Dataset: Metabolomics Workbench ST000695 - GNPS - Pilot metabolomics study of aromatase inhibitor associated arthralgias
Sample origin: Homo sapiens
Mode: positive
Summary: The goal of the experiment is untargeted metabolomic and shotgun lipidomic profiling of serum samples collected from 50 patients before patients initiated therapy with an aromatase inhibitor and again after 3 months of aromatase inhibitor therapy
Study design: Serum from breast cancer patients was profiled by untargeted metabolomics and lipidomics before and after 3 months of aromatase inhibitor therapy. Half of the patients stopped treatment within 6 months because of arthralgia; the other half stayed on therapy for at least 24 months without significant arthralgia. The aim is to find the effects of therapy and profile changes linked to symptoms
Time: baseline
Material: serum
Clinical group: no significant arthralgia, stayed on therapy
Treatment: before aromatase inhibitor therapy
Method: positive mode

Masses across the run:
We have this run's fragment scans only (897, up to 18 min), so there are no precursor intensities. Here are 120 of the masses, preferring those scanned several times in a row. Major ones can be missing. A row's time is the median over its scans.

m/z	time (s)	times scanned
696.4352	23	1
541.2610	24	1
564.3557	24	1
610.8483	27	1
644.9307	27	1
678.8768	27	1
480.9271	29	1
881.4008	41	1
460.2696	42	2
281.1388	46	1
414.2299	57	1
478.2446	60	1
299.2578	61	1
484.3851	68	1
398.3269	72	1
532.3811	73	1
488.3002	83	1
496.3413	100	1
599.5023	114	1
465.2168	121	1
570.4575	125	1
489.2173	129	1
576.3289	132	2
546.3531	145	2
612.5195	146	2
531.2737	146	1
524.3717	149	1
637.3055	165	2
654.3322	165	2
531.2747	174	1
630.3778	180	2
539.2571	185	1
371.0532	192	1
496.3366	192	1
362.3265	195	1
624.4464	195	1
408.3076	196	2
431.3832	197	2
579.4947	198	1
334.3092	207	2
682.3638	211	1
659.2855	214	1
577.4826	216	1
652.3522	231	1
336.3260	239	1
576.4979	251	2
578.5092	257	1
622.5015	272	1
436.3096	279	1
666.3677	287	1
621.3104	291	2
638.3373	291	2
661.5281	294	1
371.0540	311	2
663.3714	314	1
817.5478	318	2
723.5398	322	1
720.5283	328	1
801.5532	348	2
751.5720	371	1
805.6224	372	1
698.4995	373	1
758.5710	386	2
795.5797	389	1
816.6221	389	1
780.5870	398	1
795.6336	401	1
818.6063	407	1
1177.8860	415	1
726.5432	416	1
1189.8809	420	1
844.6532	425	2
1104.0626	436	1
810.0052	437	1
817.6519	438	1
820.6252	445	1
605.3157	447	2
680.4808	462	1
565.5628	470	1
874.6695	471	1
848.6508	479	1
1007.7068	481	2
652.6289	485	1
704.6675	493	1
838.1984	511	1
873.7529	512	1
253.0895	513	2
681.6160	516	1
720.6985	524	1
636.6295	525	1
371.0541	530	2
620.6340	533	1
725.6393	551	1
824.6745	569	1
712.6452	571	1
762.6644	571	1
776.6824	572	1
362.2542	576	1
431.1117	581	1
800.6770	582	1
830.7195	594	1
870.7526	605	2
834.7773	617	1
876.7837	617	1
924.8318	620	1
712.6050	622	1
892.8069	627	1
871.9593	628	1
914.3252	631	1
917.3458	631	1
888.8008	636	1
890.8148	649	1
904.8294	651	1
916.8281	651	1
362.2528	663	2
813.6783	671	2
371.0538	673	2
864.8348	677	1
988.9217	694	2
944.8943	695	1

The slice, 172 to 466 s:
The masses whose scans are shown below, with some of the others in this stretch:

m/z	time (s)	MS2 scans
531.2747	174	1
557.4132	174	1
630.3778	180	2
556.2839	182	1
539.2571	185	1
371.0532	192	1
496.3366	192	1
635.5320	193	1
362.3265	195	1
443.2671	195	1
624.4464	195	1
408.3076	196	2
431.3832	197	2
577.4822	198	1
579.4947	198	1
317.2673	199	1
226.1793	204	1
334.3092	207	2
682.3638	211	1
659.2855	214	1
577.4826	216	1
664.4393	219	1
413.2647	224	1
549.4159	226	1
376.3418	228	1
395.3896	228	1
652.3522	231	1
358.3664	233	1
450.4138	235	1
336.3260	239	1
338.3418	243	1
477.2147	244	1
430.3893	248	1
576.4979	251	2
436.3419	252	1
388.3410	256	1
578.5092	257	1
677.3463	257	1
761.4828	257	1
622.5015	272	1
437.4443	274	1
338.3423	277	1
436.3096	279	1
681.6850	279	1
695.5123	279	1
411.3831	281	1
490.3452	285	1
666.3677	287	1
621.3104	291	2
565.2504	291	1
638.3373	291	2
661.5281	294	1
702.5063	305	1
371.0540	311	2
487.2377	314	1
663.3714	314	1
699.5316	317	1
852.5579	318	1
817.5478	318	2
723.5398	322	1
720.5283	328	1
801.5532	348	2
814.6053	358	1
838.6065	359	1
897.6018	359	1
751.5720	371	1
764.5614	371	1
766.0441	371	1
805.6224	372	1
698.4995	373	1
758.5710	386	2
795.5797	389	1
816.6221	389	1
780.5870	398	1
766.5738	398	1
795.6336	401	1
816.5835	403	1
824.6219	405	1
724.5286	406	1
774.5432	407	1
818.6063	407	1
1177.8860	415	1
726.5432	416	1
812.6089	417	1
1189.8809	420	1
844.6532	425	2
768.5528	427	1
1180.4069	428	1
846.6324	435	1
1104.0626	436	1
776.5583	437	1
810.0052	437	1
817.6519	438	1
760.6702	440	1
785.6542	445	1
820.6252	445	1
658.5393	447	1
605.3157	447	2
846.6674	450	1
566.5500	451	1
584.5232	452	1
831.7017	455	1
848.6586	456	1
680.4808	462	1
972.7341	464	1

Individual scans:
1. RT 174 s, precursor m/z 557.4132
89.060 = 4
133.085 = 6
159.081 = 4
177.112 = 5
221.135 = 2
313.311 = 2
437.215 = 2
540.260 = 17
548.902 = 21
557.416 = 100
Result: By mass alone: 89.060 C4H9O2+. Commonly read as 89.060 (polyethylene glycol unit), though other structures fit. Formula: undetermined. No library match.

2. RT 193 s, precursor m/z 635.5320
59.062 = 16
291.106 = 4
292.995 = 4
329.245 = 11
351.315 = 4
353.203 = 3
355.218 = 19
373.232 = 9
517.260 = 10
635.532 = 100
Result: Tentative composition C38H71N2O5+. Another ion of the same compound would help confirm this.

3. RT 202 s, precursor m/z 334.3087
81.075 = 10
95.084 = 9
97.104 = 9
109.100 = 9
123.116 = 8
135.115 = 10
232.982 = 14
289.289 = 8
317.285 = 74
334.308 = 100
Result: Composition C22H40NO+; not identified further. This scan alone may not settle the call. (p = 0.93).
Assigned peaks: 334.308 C22H40NO+ precursor; 317.285 C22H37O+ loss of NH3; 289.289 C21H37+ loss of CH3NO; 109.100 C8H13+

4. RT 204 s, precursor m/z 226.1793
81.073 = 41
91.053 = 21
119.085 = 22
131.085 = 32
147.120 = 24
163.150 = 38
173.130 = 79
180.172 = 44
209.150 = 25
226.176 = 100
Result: Formula: undetermined. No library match.

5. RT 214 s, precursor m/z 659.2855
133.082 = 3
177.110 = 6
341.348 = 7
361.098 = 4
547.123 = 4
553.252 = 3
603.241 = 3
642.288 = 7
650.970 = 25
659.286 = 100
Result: Formula: undetermined. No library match.

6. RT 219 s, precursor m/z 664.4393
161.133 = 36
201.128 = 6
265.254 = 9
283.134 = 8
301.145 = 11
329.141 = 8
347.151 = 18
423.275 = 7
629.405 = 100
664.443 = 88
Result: Tentative composition C37H62NO9+. (p = 0.64).
Assigned peaks: 664.443 C37H62NO9+ precursor; 629.405 C37H57O8+ loss of H2O + NH3; 423.275 C24H39O6+; 329.141 C19H21O5+; 301.145 C18H21O4+; 283.134 C18H19O3+; 265.254 C18H33O+; 201.128 C14H17O+; 161.133 C12H17+

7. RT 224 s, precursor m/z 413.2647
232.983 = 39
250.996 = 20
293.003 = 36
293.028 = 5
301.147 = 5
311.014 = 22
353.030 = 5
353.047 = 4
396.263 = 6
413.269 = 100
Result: Tentative composition C24H38NaO4+. Much of the strong signal is not assigned to this ion.

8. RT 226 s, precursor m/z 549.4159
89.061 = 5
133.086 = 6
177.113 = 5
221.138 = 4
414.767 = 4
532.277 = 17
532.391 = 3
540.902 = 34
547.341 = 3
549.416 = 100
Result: By mass alone: 89.061 C4H9O2+. Commonly read as 89.061 (polyethylene glycol unit), though other structures fit. Formula: undetermined. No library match.

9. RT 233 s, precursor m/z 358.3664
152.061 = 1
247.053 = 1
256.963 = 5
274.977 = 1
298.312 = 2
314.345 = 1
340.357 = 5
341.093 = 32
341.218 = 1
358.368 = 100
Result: Tentative composition C22H48NO2+.

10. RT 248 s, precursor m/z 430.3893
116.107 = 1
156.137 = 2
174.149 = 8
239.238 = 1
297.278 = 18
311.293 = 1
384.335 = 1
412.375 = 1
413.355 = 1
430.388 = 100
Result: Composition C25H52NO4+; not identified further. (p = 0.97). Class: Fatty Acyls.
Assigned peaks: 430.388 C25H52NO4+ precursor; 311.293 C20H39O2+ loss of C5H13NO2; 297.278 C19H37O2+ loss of C6H15NO2; 239.238 C16H31O+ loss of C9H21NO3; 174.149 C9H20NO2+

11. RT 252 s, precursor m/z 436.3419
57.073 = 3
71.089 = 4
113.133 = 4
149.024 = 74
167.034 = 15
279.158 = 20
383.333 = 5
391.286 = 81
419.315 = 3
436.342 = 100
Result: C26H46NO4+; most likely C26H42O4 as [M+NH4]+. No structure assigned. (p = 0.94).
Assigned peaks: 436.342 C26H46NO4+ precursor; 391.286 C24H39O4+ loss of C2H7N; 279.158 C16H23O4+ loss of C10H23N; 167.034 C8H7O4+; 149.024 C8H5O3+; 113.133 C8H17+

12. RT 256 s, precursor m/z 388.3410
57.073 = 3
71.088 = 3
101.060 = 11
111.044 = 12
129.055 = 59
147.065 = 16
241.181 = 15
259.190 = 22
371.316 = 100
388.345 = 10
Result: Composition C22H46NO4+; not identified further. (p = 1.00).
Assigned peaks: 388.345 C22H46NO4+ precursor; 371.316 C22H43O4+ loss of NH3; 259.190 C14H27O4+ loss of C8H19N; 147.065 C6H11O4+; 129.055 C6H9O3+; 111.044 C6H7O2+; 101.060 C5H9O2+

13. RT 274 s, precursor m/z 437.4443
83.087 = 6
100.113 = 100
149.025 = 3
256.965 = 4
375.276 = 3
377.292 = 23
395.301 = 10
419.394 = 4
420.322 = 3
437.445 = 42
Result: C28H57N2O+; most likely C28H56N2O as [M+H]+. No structure assigned. (p = 0.94).
Assigned peaks: 437.445 C28H57N2O+ precursor; 100.113 C6H14N+; 83.087 C6H11+

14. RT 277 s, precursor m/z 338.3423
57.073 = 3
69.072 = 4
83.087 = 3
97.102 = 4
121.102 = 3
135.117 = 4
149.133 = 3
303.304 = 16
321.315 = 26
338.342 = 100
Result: C22H43NO, seen as [M+H]+: FA 22:1 amide. Double-bond position and branching are not determined.
Assigned peaks: 338.342 C22H44NO+ precursor; 321.315 C22H41O+ loss of NH3; 303.304 C22H39+ loss of H2O + NH3; 149.133 C11H17+; 135.117 C10H15+; 121.102 C9H13+; 97.102 C7H13+; 83.087 C6H11+

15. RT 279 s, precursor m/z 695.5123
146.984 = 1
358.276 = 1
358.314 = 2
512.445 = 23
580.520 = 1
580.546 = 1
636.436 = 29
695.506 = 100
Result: C37H73N2NaO6P+; most likely C37H73N2O6P as [M+Na]+. No structure assigned. (p = 0.98).
Assigned peaks: 695.506 C37H73N2NaO6P+ precursor; 636.436 C34H64NNaO6P+ loss of C3H9N

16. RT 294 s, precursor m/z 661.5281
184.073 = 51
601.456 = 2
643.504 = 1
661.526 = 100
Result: Fragments are those of a sphingomyelin. Mass fits SM 31:1;O2, C36H73N2O6P, as [M+H]+. Sum composition; the individual chains are not resolved.
Assigned peaks: 661.526 C36H74N2O6P+ precursor; 184.073 C5H15NO4P+

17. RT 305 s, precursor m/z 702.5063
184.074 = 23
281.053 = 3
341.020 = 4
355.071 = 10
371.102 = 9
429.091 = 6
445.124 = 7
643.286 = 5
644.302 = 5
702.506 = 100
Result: Level 3: PC 30:2 | C38H72NO8P | [M+H]+. Sum composition; the individual chains are not resolved.
Assigned peaks: 702.506 C38H73NO8P+ precursor; 184.074 C5H15NO4P+

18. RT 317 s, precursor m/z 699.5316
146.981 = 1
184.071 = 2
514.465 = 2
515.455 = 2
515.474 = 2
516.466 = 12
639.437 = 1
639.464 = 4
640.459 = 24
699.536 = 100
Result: Likely the lipid SM 32:1;O2 (C37H75N2O6P, [M+Na]+). The selected precursor is its M+2 isotope peak. (p = 0.81)

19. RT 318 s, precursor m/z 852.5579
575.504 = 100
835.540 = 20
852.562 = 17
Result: [M+NH4]+ of PI 34:2, C43H79O13P (rule-based lipid annotation).
Assigned peaks: 852.562 C43H83NO13P+ precursor; 835.540 C43H80O13P+ loss of NH3; 575.504 C37H67O4+

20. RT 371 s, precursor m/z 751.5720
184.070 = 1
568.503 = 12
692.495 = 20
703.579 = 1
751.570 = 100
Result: [M+Na]+ of SM 36:2;O2, C41H81N2O6P. (p = 0.97).
Assigned peaks: 751.570 C41H81N2NaO6P+ precursor; 692.495 C38H72NNaO6P+ loss of C3H9N

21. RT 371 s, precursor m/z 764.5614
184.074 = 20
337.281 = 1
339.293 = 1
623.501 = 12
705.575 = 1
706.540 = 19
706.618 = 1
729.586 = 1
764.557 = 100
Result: ether phosphatidylcholine; PC O-36:6; C44H78NO7P; [M+H]+. Only the total of carbons and double bonds is known.
Assigned peaks: 764.557 C44H79NO7P+ precursor; 184.074 C5H15NO4P+

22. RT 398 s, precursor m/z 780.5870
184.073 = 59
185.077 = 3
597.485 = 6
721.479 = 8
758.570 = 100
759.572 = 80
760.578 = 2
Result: The ion is best explained as C45H83NO7P+.
Assigned peaks: 184.073 C5H15NO4P+

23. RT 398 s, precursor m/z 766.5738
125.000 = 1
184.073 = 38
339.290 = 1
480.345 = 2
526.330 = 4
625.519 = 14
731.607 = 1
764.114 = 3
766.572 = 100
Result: Lipid: PC O-36:5 (C44H80NO7P, [M+H]+). Sum composition; the individual chains are not resolved.
Assigned peaks: 766.572 C44H81NO7P+ precursor; 526.330 C28H49NO6P+; 480.345 C24H51NO6P+; 184.073 C5H15NO4P+

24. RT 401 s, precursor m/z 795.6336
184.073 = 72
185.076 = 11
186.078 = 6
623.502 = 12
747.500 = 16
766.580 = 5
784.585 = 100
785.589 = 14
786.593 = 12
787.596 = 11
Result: Tentative composition C46H88N2O6P+.

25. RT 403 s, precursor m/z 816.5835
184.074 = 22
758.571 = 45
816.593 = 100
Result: Tentative composition C48H83NO7P+. This scan alone may not settle the call.

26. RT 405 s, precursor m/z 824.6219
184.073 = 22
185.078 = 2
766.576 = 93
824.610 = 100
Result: C47H87NO8P+; most likely C47H86NO8P as [M+H]+. No structure assigned. This scan alone may not settle the call. (p = 0.73).
Assigned peaks: 824.610 C47H87NO8P+ precursor; 766.576 C44H81NO7P+ loss of C3H6O; 184.073 C5H15NO4P+

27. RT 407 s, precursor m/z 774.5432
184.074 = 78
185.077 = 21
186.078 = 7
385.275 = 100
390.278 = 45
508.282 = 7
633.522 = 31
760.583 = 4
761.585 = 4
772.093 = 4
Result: Composition C45H77NO7P+; not identified further. (p = 0.99). Class: Glycerophospholipids.
Assigned peaks: 508.282 C27H43NO6P+; 184.074 C5H15NO4P+

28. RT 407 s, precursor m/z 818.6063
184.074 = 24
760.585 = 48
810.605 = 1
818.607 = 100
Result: [M+H]+ of PC O-40:7, C48H84NO7P (rule-based lipid annotation).
Assigned peaks: 818.607 C48H85NO7P+ precursor; 184.074 C5H15NO4P+

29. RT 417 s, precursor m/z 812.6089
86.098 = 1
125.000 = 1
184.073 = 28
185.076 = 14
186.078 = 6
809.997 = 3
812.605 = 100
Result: Likely the lipid PC 38:4 (C46H84NO8P, [M+H]+). The selected precursor is its M+2 isotope peak. (p = 0.73)

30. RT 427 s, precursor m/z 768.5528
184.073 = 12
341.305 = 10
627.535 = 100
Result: Composition C43H79NO8P+; not identified further. (p = 0.99).
Assigned peaks: 627.535 C41H71O4+ loss of C2H8NO4P; 341.305 C21H41O3+; 184.073 C5H15NO4P+

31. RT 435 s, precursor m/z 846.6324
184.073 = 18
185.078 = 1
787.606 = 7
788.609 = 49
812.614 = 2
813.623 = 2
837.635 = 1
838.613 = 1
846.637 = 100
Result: C50H89NO7P+; most likely C50H88NO7P as [M+H]+. No structure assigned. (p = 0.82).
Assigned peaks: 846.637 C50H89NO7P+ precursor; 788.609 C48H85O6P+•; 787.606 C48H84O6P+ loss of C2H5NO; 184.073 C5H15NO4P+

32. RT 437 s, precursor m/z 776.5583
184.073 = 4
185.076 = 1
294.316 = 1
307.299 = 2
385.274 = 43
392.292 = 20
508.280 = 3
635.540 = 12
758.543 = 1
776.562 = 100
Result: Composition C45H79NO7P+; not identified further. (p = 1.00). Class: Glycerophospholipids.
Assigned peaks: 776.562 C45H79NO7P+ precursor; 635.540 C43H71O3+ loss of C2H8NO4P; 508.280 C27H43NO6P+; 392.292 C20H43NO4P+; 307.299 C21H39O+; 184.073 C5H15NO4P+

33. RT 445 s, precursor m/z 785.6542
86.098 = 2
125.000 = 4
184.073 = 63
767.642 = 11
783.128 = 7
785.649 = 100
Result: Level 3: SM 40:2;O2 | C45H89N2O6P | [M+H]+.
Assigned peaks: 785.649 C45H90N2O6P+ precursor; 767.642 C45H88N2O5P+ loss of H2O; 184.073 C5H15NO4P+; 125.000 C2H6O4P+

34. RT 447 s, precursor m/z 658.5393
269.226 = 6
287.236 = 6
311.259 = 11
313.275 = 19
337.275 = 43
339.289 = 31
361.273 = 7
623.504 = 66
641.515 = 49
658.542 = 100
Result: DG 38:6, C41H68O5, [M+NH4]+; diacylglycerol by its class-specific fragments. Only the total of carbons and double bonds is known.
Assigned peaks: 658.542 C41H72NO5+ precursor; 641.515 C41H69O5+ loss of NH3; 623.504 C41H67O4+ loss of H2O + NH3; 361.273 C23H37O3+; 339.289 C21H39O3+; 337.275 C21H37O3+; 313.275 C19H37O3+; 311.259 C19H35O3+; 287.236 C20H31O+; 269.226 C20H29+

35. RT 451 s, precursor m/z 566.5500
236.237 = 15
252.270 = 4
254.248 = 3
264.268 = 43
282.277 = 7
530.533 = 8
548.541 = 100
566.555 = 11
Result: ceramide; Cer 36:1;O2; C36H71NO3; [M+H]+.
Assigned peaks: 566.555 C36H72NO3+ precursor; 548.541 C36H70NO2+ loss of H2O; 530.533 C36H68NO+ loss of 2 H2O; 264.268 C18H34N+; 252.270 C17H34N+; 236.237 C16H30N+

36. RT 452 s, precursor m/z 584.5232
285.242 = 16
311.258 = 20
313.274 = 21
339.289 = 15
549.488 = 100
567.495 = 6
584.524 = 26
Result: Fragments are those of a diacylglycerol. Mass fits DG 32:1, C35H66O5, as [M+NH4]+.
Assigned peaks: 584.524 C35H70NO5+ precursor; 567.495 C35H67O5+ loss of NH3; 549.488 C35H65O4+ loss of H2O + NH3; 339.289 C21H39O3+; 313.274 C19H37O3+; 311.258 C19H35O3+; 285.242 C17H33O3+

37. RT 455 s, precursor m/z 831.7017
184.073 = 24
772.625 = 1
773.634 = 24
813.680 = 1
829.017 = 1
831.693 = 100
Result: Tentative composition C47H96N2O7P+. (p = 0.65).
Assigned peaks: 831.693 C47H96N2O7P+ precursor; 184.073 C5H15NO4P+

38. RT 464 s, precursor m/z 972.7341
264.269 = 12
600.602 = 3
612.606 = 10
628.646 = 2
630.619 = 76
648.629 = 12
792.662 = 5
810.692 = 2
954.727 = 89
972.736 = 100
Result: A weak lead: Hex2Cer 42:2;O2, C54H101NO13, [M+H]+. (p = 0.58).
Assigned peaks: 972.736 C54H102NO13+ precursor; 954.727 C54H100NO12+ loss of H2O; 792.662 C44H90NO10+ loss of C10H12O3; 648.629 C42H82NO3+; 630.619 C42H80NO2+; 264.269 C18H34N+

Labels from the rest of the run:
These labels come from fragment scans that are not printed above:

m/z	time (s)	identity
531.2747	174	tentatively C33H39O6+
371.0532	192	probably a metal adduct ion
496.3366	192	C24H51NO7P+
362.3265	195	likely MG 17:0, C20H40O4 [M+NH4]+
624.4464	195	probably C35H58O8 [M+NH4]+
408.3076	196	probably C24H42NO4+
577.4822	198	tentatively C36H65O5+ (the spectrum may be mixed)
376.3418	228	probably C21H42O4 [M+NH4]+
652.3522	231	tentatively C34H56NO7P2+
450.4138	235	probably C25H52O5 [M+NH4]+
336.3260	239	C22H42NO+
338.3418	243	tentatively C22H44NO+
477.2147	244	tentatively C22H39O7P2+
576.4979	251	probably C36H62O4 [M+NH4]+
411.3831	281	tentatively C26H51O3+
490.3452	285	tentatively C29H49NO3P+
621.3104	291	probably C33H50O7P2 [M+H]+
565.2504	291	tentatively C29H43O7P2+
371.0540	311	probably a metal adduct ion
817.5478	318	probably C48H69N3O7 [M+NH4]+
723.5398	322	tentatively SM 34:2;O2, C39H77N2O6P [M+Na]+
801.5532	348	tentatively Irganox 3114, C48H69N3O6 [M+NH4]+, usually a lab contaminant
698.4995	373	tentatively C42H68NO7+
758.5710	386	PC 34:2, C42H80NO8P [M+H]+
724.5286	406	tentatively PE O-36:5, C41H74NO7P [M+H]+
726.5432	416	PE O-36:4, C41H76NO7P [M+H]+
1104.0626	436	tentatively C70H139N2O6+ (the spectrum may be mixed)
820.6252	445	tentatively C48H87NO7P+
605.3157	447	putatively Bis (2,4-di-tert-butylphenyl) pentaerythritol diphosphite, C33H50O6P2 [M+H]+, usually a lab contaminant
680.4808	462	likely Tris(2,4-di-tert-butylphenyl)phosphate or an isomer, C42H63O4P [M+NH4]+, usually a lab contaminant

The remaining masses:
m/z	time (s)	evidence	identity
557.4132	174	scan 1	not assigned
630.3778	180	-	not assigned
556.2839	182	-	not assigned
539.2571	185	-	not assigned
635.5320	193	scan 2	tentatively C38H71N2O5+
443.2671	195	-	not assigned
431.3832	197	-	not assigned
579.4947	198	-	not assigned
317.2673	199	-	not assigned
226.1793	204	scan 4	not assigned
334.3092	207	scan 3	probably C22H40NO+
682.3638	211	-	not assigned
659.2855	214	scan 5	not assigned
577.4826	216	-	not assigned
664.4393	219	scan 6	tentatively C37H62NO9+
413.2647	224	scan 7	tentatively C24H38NaO4+ (the spectrum may be mixed)
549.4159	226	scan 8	not assigned
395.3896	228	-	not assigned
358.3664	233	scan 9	tentatively C22H48NO2+
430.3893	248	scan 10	C25H52NO4+
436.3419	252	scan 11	probably C26H42O4 [M+NH4]+
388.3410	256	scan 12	C22H46NO4+
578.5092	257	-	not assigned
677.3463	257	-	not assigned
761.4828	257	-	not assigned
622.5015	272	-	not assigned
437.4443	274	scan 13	probably C28H56N2O [M+H]+
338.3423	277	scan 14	putatively FA 22:1 amide, C22H43NO [M+H]+, usually a lab contaminant
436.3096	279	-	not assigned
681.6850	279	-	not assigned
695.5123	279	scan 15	probably C37H73N2O6P [M+Na]+
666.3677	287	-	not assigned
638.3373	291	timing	probably [M+NH4]+ of the molecule that gives 621.3104 (C33H50O7P2)
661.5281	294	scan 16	SM 31:1;O2, C36H73N2O6P [M+H]+
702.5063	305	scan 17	PC 30:2, C38H72NO8P [M+H]+
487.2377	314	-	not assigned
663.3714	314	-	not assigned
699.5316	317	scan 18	perhaps an isotope peak of C37H75N2NaO6P+
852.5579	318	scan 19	PI 34:2, C43H79O13P [M+NH4]+
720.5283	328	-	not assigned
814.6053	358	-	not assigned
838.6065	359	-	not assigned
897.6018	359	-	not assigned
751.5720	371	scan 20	SM 36:2;O2, C41H81N2O6P [M+Na]+
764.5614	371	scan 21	PC O-36:6, C44H78NO7P [M+H]+
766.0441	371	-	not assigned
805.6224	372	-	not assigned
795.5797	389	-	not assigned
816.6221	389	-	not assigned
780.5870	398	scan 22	C45H83NO7P+
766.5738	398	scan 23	PC O-36:5, C44H80NO7P [M+H]+
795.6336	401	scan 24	tentatively C46H88N2O6P+
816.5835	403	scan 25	tentatively C48H83NO7P+
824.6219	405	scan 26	probably C47H86NO8P [M+H]+
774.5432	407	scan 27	C45H77NO7P+
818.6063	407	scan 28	PC O-40:7, C48H84NO7P [M+H]+
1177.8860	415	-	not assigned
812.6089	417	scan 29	perhaps an isotope peak of C46H85NO8P+
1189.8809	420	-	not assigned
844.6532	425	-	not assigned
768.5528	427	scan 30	C43H79NO8P+
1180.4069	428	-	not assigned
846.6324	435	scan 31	probably C50H88NO7P [M+H]+
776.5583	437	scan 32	C45H79NO7P+
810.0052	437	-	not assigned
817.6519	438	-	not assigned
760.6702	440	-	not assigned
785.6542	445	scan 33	SM 40:2;O2, C45H89N2O6P [M+H]+
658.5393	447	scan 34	DG 38:6, C41H68O5 [M+NH4]+
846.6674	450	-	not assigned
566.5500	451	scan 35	Cer 36:1;O2, C36H71NO3 [M+H]+
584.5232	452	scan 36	DG 32:1, C35H66O5 [M+NH4]+
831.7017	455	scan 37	tentatively C47H96N2O7P+
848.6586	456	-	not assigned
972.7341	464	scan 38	tentatively Hex2Cer 42:2;O2, C54H101NO13 [M+H]+

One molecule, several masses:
- At 291 s, 2 masses probably come from one molecule, C33H50O7P2: 621.3104 [M+H]+ and 638.3373 [M+NH4]+.